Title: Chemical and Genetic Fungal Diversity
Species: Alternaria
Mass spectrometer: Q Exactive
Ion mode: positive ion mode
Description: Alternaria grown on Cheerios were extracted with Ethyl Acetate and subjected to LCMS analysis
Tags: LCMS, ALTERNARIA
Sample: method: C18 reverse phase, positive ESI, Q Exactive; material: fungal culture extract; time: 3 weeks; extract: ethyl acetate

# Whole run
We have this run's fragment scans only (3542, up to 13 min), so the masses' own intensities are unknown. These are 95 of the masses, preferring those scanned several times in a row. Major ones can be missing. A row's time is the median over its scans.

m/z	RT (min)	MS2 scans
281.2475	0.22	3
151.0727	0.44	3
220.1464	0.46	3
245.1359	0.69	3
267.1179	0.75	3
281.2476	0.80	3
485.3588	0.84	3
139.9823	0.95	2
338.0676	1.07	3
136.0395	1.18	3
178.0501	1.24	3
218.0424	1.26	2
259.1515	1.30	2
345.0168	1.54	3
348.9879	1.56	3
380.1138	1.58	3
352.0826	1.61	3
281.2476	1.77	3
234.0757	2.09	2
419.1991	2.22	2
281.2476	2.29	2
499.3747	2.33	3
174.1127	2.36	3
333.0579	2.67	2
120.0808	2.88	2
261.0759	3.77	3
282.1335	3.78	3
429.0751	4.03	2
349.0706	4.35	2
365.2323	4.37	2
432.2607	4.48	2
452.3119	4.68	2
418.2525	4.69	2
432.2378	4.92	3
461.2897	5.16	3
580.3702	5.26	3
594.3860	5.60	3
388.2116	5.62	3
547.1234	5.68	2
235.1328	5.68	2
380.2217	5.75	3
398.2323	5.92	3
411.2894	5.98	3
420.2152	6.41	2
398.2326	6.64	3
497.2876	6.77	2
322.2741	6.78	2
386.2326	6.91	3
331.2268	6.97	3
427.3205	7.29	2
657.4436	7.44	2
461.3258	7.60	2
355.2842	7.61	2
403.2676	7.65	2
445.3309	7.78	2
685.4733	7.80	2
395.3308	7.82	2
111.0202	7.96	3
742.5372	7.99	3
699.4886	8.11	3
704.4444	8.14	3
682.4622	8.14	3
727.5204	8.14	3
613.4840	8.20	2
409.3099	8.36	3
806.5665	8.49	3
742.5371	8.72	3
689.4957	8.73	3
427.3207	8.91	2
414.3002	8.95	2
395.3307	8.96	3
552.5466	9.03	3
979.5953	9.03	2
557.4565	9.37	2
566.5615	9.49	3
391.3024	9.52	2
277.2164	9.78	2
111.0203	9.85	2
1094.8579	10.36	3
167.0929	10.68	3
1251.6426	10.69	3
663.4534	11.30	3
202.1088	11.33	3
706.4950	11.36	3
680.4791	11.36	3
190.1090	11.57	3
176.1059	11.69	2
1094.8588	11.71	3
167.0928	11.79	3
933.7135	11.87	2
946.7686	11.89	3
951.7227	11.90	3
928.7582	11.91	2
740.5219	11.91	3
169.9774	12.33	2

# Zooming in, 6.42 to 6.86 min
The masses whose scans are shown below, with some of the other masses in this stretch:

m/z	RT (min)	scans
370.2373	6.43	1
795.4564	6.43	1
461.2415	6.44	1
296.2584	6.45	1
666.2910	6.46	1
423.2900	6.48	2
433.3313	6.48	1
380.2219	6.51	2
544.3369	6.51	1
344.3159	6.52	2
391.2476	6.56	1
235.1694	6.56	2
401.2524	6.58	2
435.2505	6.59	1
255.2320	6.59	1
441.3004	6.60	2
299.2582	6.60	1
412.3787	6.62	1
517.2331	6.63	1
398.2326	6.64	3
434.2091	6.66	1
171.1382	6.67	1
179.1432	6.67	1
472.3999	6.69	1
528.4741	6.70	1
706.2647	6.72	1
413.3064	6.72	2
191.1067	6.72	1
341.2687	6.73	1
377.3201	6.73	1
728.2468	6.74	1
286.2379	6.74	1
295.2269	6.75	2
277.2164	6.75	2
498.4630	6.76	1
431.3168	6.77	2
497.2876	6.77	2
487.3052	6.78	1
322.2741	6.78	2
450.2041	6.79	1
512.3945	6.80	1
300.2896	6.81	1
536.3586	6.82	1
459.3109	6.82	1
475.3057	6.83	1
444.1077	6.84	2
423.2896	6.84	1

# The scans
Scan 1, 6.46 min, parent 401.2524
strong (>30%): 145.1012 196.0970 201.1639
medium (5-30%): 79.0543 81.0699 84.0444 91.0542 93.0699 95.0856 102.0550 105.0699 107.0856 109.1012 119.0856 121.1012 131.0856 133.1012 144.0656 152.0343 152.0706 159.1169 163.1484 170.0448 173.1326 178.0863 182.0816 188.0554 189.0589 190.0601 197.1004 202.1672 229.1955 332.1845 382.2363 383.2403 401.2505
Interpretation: Tentative composition C24H34NO4+. The selected precursor is its M+1 isotope peak. Confidence 0.81.

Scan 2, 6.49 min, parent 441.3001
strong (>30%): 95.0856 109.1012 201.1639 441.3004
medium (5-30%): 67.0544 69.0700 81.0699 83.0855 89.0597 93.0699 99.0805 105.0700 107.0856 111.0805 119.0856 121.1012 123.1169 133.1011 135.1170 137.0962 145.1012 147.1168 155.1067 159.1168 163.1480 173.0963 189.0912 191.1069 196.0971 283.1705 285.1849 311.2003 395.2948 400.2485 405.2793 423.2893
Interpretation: Ion formula C28H41O4+; adduct and structure open. Confidence 0.99. Class: Steroids and steroid derivatives.
Peaks:
441.3004 C28H41O4+ precursor
423.2893 C28H39O3+ loss of H2O
405.2793 C28H37O2+ loss of 2 H2O
395.2948 C27H39O2+ loss of CH2O2
311.2003 C21H27O2+
285.1849 C19H25O2+
201.1639 C15H21+
191.1069 C12H15O2+
189.0912 C12H13O2+
173.0963 C12H13O+
163.1480 C12H19+
159.1168 C12H15+
155.1067 C9H15O2+
147.1168 C11H15+
145.1012 C11H13+
137.0962 C9H13O+
135.1170 C10H15+
133.1011 C10H13+
123.1169 C9H15+
121.1012 C9H13+
119.0856 C9H11+
111.0805 C7H11O+
109.1012 C8H13+
107.0856 C8H11+
105.0700 C8H9+
99.0805 C6H11O+
95.0856 C7H11+
93.0699 C7H9+
83.0855 C6H11+
81.0699 C6H9+
69.0700 C5H9+
67.0544 C5H7+

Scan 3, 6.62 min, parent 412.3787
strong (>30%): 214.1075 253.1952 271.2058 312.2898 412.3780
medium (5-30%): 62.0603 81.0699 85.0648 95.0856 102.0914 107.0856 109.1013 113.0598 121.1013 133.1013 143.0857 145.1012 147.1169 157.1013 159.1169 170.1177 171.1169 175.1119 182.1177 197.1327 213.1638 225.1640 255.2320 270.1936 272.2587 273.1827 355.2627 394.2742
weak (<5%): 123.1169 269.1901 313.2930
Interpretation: Ion formula C25H50NO3+; adduct and structure open. This scan alone may not settle the call.

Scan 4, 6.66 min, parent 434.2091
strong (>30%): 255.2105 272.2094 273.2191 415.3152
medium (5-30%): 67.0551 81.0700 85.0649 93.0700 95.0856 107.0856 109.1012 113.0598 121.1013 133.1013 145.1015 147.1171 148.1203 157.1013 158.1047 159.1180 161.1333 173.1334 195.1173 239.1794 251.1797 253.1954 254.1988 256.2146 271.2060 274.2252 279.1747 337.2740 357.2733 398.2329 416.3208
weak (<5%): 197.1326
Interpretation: Precursor loses HCl to 398.2329. Small ions: 157.1013 C12H13+, 147.1171 C11H15+, 145.1015 C11H13+, 133.1013 C10H13+, 121.1013 C9H13+, 113.0598 C6H9O2+, 109.1012 C8H13+, 107.0856 C8H11+, 95.0856 C7H11+, 93.0700 C7H9+, 85.0649 C5H9O+, 81.0700 C6H9+.

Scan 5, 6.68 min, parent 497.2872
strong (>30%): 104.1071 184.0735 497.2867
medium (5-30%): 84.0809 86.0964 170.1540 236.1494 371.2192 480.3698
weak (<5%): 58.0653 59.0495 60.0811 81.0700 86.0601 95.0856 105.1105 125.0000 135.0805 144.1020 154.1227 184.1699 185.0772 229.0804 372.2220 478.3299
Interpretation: Small ions: 170.1540 C10H20NO+, 154.1227 C9H16NO+, 104.1071 C5H14NO+, 86.0964 C5H12N+, 86.0601 C4H8NO+, 84.0809 C5H10N+, 60.0811 C3H10N+, 59.0495 C3H7O+.

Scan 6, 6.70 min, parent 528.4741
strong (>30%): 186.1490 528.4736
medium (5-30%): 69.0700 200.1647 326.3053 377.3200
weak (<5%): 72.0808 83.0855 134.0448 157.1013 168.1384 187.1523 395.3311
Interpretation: Tentative composition C30H62N3O4+. Confidence 0.56.
Peaks:
528.4736 C30H62N3O4+ precursor
326.3053 C20H40NO2+
200.1647 C11H22NO2+
186.1490 C10H20NO2+
168.1384 C10H18NO+
69.0700 C5H9+

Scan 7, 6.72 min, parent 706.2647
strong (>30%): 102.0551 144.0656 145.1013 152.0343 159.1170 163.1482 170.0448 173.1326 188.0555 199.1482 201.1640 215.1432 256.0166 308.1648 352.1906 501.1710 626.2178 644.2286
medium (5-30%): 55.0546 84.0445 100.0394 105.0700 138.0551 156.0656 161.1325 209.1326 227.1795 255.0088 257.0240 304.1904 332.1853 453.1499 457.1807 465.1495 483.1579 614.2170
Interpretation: Formula candidates: C41H40NO10+, score 0.62. If right, neutral C41H39NO10, [M+H]+. Assuming C41H40NO10+: peaks explained: 644.2286 C39H34NO8+, 626.2178 C39H32NO7+, 614.2170 C38H32NO7+, 501.1710 C33H25O5+, 483.1579 C33H23O4+, 465.1495 C33H21O3+, 457.1807 C32H25O3+, 453.1499 C32H21O3+, 352.1906 C22H26NO3+, 332.1853 C19H26NO4+, 308.1648 C20H22NO2+, 304.1904 C18H26NO3+, 227.1795 C17H23+, 215.1432 C15H19O+, 209.1326 C16H17+, 201.1640 C15H21+, 199.1482 C15H19+, 188.0555 C7H10NO5+, 173.1326 C13H17+, 170.0448 C7H8NO4+, 163.1482 C12H19+, 161.1325 C12H17+, 159.1170 C12H15+, 156.0656 C7H10NO3+, 152.0343 C7H6NO3+, 145.1013 C11H13+, 144.0656 C6H10NO3+, 138.0551 C7H8NO2+, 105.0700 C8H9+, 102.0551 C4H8NO2+, 100.0394 C4H6NO2+, 84.0445 C4H6NO+, 55.0546 C4H7+.

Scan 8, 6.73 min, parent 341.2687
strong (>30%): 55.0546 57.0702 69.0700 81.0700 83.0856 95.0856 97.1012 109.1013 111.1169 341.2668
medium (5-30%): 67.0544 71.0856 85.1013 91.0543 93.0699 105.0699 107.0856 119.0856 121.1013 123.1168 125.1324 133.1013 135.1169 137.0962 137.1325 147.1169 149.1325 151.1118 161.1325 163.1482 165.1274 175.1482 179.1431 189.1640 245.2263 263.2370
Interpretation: Ion formula C20H37O4+; adduct and structure open. Confidence 1.00. Class: Fatty Acyls.
Peaks:
341.2668 C20H37O4+ precursor
263.2370 C18H31O+ loss of C2H6O3
245.2263 C18H29+
179.1431 C12H19O+
175.1482 C13H19+
165.1274 C11H17O+
163.1482 C12H19+
161.1325 C12H17+
151.1118 C10H15O+
149.1325 C11H17+
147.1169 C11H15+
137.1325 C10H17+
137.0962 C9H13O+
135.1169 C10H15+
133.1013 C10H13+
125.1324 C9H17+
123.1168 C9H15+
121.1013 C9H13+
119.0856 C9H11+
111.1169 C8H15+
109.1013 C8H13+
107.0856 C8H11+
105.0699 C8H9+
97.1012 C7H13+
95.0856 C7H11+
93.0699 C7H9+
91.0543 C7H7+
85.1013 C6H13+
83.0856 C6H11+
81.0700 C6H9+
71.0856 C5H11+
69.0700 C5H9+
67.0544 C5H7+
57.0702 C4H9+
55.0546 C4H7+

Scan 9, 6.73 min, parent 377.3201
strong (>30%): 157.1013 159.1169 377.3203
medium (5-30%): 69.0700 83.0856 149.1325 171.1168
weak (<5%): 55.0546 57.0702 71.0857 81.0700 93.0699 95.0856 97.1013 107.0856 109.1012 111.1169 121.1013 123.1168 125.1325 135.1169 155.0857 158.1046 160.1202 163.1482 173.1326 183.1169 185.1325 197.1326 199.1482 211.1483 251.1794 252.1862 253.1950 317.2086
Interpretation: Ion formula C28H41+; adduct and structure open. Confidence 0.99.
Peaks:
377.3203 C28H41+ precursor
253.1950 C19H25+
251.1794 C19H23+
211.1483 C16H19+
197.1326 C15H17+
185.1325 C14H17+
183.1169 C14H15+
171.1168 C13H15+
159.1169 C12H15+
157.1013 C12H13+
149.1325 C11H17+
135.1169 C10H15+
123.1168 C9H15+
121.1013 C9H13+
111.1169 C8H15+
109.1012 C8H13+
107.0856 C8H11+
97.1013 C7H13+
95.0856 C7H11+
93.0699 C7H9+
83.0856 C6H11+
81.0700 C6H9+
69.0700 C5H9+
57.0702 C4H9+
Possible structures for C28H44O2 [M+H-2H2O]+ (probability):
CC1=C(C=CC2=CCCC3(C)C2CCC3C(C)C=CC(C)C(C)C)CC(O)CC1O (0.06)
CC(C)C(C)C=CC(C)C1CCC2C3=C(CCC21C)C1(C)CCC(O)CC1(O)C=C3 (in silico) (0.05)
something else (0.89)

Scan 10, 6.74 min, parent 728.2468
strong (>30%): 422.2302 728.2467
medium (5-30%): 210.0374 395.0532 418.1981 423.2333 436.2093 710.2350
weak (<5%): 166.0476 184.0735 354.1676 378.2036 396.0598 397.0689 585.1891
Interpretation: Formula candidates: C41H39NNaO10+, score 0.18. Precursor loses H2O to 710.2350.

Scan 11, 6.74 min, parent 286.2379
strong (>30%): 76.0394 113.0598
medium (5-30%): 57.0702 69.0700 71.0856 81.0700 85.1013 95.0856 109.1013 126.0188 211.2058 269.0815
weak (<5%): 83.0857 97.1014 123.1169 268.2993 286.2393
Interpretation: C16H31NO3, [M+H]+: Gly-C14:0 or an isomer (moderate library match). CCCCCCCCCCCCCC(=O)NCC(=O)O The spectrum does not place double bonds or branches. Class: Organic acids and derivatives > Carboxylic acids and derivatives.
Peaks:
286.2393 C16H32NO3+ precursor
123.1169 C9H15+
109.1013 C8H13+
97.1014 C7H13+
95.0856 C7H11+
85.1013 C6H13+
83.0857 C6H11+
81.0700 C6H9+
76.0394 C2H6NO2+
71.0856 C5H11+
69.0700 C5H9+
57.0702 C4H9+

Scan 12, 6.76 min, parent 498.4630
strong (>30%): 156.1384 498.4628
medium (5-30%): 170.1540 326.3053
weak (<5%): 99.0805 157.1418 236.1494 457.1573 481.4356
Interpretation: Likely formula C29H59N3O3 ([M+H]+, ion C29H60N3O3+). Confidence 0.73.
Peaks:
498.4628 C29H60N3O3+ precursor
326.3053 C20H40NO2+
170.1540 C10H20NO+
156.1384 C9H18NO+

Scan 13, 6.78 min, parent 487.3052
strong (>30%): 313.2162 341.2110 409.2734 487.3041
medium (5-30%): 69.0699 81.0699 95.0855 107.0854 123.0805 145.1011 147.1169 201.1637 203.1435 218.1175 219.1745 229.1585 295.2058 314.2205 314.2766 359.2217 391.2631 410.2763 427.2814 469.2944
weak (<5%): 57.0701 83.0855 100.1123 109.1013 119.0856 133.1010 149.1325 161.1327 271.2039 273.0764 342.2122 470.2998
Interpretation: Ion formula C29H43O6+; adduct and structure open. Confidence 1.00.
Peaks:
487.3041 C29H43O6+ precursor
469.2944 C29H41O5+ loss of H2O
409.2734 C27H37O3+ loss of C2H6O3
391.2631 C27H35O2+
359.2217 C22H31O4+
341.2110 C22H29O3+
313.2162 C21H29O2+
295.2058 C21H27O+
273.0764 C15H13O5+
229.1585 C16H21O+
219.1745 C15H23O+
203.1435 C14H19O+
201.1637 C15H21+
161.1327 C12H17+
149.1325 C11H17+
147.1169 C11H15+
145.1011 C11H13+
133.1010 C10H13+
123.0805 C8H11O+
119.0856 C9H11+
109.1013 C8H13+
107.0854 C8H11+
95.0855 C7H11+
83.0855 C6H11+
81.0699 C6H9+
69.0699 C5H9+
57.0701 C4H9+

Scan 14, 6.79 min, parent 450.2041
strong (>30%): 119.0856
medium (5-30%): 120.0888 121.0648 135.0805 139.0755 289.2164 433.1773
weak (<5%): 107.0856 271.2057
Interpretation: Likely formula C24H29ClO5 ([M+NH4]+, ion C24H33ClNO5+). This ion alone may not settle the call. Confidence 0.75.
Peaks:
433.1773 C24H30ClO5+ loss of NH3
289.2164 C19H29O2+
139.0755 C8H11O2+
135.0805 C9H11O+
121.0648 C8H9O+
119.0856 C9H11+
107.0856 C8H11+

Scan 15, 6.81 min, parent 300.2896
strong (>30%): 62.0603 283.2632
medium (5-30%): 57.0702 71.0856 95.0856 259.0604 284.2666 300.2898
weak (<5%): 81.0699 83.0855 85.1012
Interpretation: [M+H]+, C18H37NO2, CCCCCCCCCCCCCCCC(=O)NCCO, Palmitoylethanolamide [level 2] Lipid shorthand: NAE 16:0. The spectrum does not place double bonds or branches. Compound class: Carboximidic acids and derivatives.
Peaks:
300.2898 C18H38NO2+ precursor
283.2632 C18H35O2+ loss of NH3
95.0856 C7H11+
85.1012 C6H13+
83.0855 C6H11+
81.0699 C6H9+
71.0856 C5H11+
62.0603 C2H8NO+
57.0702 C4H9+

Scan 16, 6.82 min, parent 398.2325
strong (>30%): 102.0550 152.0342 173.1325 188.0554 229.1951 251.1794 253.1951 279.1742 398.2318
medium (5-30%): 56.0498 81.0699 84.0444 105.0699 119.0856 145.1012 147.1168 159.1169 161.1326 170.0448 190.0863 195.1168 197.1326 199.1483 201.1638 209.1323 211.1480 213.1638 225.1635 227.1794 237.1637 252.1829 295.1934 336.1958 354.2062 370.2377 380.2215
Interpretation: Ion formula C24H32NO4+; adduct and structure open. Confidence 0.94. Class: Pyrrolines.
Peaks:
398.2318 C24H32NO4+ precursor
380.2215 C24H30NO3+ loss of H2O
370.2377 C23H32NO3+ loss of CO
354.2062 C22H28NO3+ loss of C2H4O
336.1958 C22H26NO2+ loss of C2H6O2
295.1934 C20H25NO+•
279.1742 C20H23O+
253.1951 C19H25+
251.1794 C19H23+
237.1637 C18H21+
229.1951 C17H25+
227.1794 C17H23+
225.1635 C17H21+
213.1638 C16H21+
211.1480 C16H19+
209.1323 C16H17+
201.1638 C15H21+
199.1483 C15H19+
197.1326 C15H17+
195.1168 C15H15+
190.0863 C11H12NO2+
173.1325 C13H17+
170.0448 C7H8NO4+
161.1326 C12H17+
159.1169 C12H15+
152.0342 C7H6NO3+
147.1168 C11H15+
145.1012 C11H13+
119.0856 C9H11+
105.0699 C8H9+
102.0550 C4H8NO2+
84.0444 C4H6NO+
81.0699 C6H9+
56.0498 C3H6N+

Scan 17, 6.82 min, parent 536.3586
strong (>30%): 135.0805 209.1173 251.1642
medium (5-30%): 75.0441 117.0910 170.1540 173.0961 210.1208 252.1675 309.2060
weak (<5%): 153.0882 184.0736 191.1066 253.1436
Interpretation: Ion formula C30H50NO7+; adduct and structure open. Confidence 0.97. Class: Benzene and substituted derivatives.
Peaks:
309.2060 C18H29O4+
251.1642 C15H23O3+
209.1173 C12H17O3+
191.1066 C12H15O2+
173.0961 C12H13O+
170.1540 C10H20NO+
135.0805 C9H11O+
117.0910 C6H13O2+
75.0441 C3H7O2+

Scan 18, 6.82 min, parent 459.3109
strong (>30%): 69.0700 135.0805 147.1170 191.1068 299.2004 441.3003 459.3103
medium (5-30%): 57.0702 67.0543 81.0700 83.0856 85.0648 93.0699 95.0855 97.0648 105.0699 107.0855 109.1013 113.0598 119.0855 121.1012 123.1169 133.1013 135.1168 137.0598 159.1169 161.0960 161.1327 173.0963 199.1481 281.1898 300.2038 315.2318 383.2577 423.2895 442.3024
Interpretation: Ion formula C28H43O5+; adduct and structure open. Confidence 0.97.
Peaks:
459.3103 C28H43O5+ precursor
441.3003 C28H41O4+ loss of H2O
423.2895 C28H39O3+ loss of 2 H2O
383.2577 C25H35O3+ loss of C3H8O2
315.2318 C21H31O2+
299.2004 C20H27O2+
281.1898 C20H25O+
199.1481 C15H19+
191.1068 C12H15O2+
173.0963 C12H13O+
161.1327 C12H17+
161.0960 C11H13O+
159.1169 C12H15+
147.1170 C11H15+
137.0598 C8H9O2+
135.1168 C10H15+
135.0805 C9H11O+
133.1013 C10H13+
123.1169 C9H15+
121.1012 C9H13+
119.0855 C9H11+
113.0598 C6H9O2+
109.1013 C8H13+
107.0855 C8H11+
105.0699 C8H9+
97.0648 C6H9O+
95.0855 C7H11+
93.0699 C7H9+
85.0648 C5H9O+
83.0856 C6H11+
81.0700 C6H9+
69.0700 C5H9+
67.0543 C5H7+
57.0702 C4H9+

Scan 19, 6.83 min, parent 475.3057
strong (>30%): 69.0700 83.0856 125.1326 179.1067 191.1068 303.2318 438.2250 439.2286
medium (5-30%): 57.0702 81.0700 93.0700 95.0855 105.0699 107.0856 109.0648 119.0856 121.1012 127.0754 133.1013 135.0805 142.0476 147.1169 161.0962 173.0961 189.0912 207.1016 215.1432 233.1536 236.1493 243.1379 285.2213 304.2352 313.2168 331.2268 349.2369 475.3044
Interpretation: Ion formula C28H43O6+; adduct and structure open. Confidence 0.94. Class: Prenol lipids.
Peaks:
475.3044 C28H43O6+ precursor
349.2369 C21H33O4+
331.2268 C21H31O3+
313.2168 C21H29O2+
303.2318 C20H31O2+
285.2213 C20H29O+
243.1379 C16H19O2+
233.1536 C15H21O2+
215.1432 C15H19O+
207.1016 C12H15O3+
191.1068 C12H15O2+
189.0912 C12H13O2+
179.1067 C11H15O2+
173.0961 C12H13O+
161.0962 C11H13O+
147.1169 C11H15+
135.0805 C9H11O+
133.1013 C10H13+
127.0754 C7H11O2+
125.1326 C9H17+
121.1012 C9H13+
119.0856 C9H11+
109.0648 C7H9O+
107.0856 C8H11+
105.0699 C8H9+
95.0855 C7H11+
93.0700 C7H9+
83.0856 C6H11+
81.0700 C6H9+
69.0700 C5H9+
57.0702 C4H9+

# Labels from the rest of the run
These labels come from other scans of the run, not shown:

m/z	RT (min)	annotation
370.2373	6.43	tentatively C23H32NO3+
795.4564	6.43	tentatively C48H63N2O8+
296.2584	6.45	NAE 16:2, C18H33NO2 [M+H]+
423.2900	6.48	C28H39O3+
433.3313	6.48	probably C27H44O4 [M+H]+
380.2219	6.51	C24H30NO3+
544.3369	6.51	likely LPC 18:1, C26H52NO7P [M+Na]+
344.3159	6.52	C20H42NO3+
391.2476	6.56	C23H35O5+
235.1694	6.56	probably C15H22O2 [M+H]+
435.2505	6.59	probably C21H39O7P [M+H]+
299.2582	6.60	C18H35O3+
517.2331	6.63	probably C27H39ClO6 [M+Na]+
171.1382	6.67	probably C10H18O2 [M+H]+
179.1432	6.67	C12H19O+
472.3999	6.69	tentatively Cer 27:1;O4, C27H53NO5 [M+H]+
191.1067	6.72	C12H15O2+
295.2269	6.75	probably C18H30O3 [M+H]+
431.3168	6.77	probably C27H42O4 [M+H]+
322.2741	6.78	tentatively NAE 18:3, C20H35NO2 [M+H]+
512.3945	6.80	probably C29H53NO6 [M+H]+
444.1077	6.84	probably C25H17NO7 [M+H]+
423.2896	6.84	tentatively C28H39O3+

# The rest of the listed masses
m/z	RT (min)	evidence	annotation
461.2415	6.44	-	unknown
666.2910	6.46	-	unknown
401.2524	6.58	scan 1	perhaps an isotope peak of C24H34NO4+
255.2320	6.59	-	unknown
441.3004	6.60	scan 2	C28H41O4+
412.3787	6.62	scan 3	probably C25H50NO3+
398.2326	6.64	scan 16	C24H32NO4+
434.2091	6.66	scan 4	unknown
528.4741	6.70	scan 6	tentatively C30H62N3O4+
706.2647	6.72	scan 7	unknown
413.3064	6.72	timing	probably [M+H-H2O]+ of the molecule that gives 431.3168 (C27H42O4)
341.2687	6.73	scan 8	C20H37O4+
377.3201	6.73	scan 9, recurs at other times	C28H41+ (perhaps background, or a peak's tail)
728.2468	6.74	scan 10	unknown
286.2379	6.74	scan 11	tentatively Gly-C14:0 or an isomer, C16H31NO3 [M+H]+
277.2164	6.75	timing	probably [M+H-H2O]+ of the molecule that gives 295.2269 (C18H30O3)
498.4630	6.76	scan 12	probably C29H59N3O3 [M+H]+
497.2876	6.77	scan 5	unknown
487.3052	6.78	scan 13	C29H43O6+
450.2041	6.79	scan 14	probably C24H29ClO5 [M+NH4]+
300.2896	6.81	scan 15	putatively Palmitoylethanolamide or an isomer, C18H37NO2 [M+H]+
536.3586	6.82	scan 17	C30H50NO7+
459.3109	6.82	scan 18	C28H43O5+
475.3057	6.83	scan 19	C28H43O6+

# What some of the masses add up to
- At 6.75 min, 2 masses probably come from one molecule, C18H30O3: 295.2269 [M+H]+ and 277.2164 [M+H-H2O]+.
- At 6.77 min, 2 masses probably come from one molecule, C27H42O4: 431.3168 [M+H]+ and 413.3064 [M+H-H2O]+.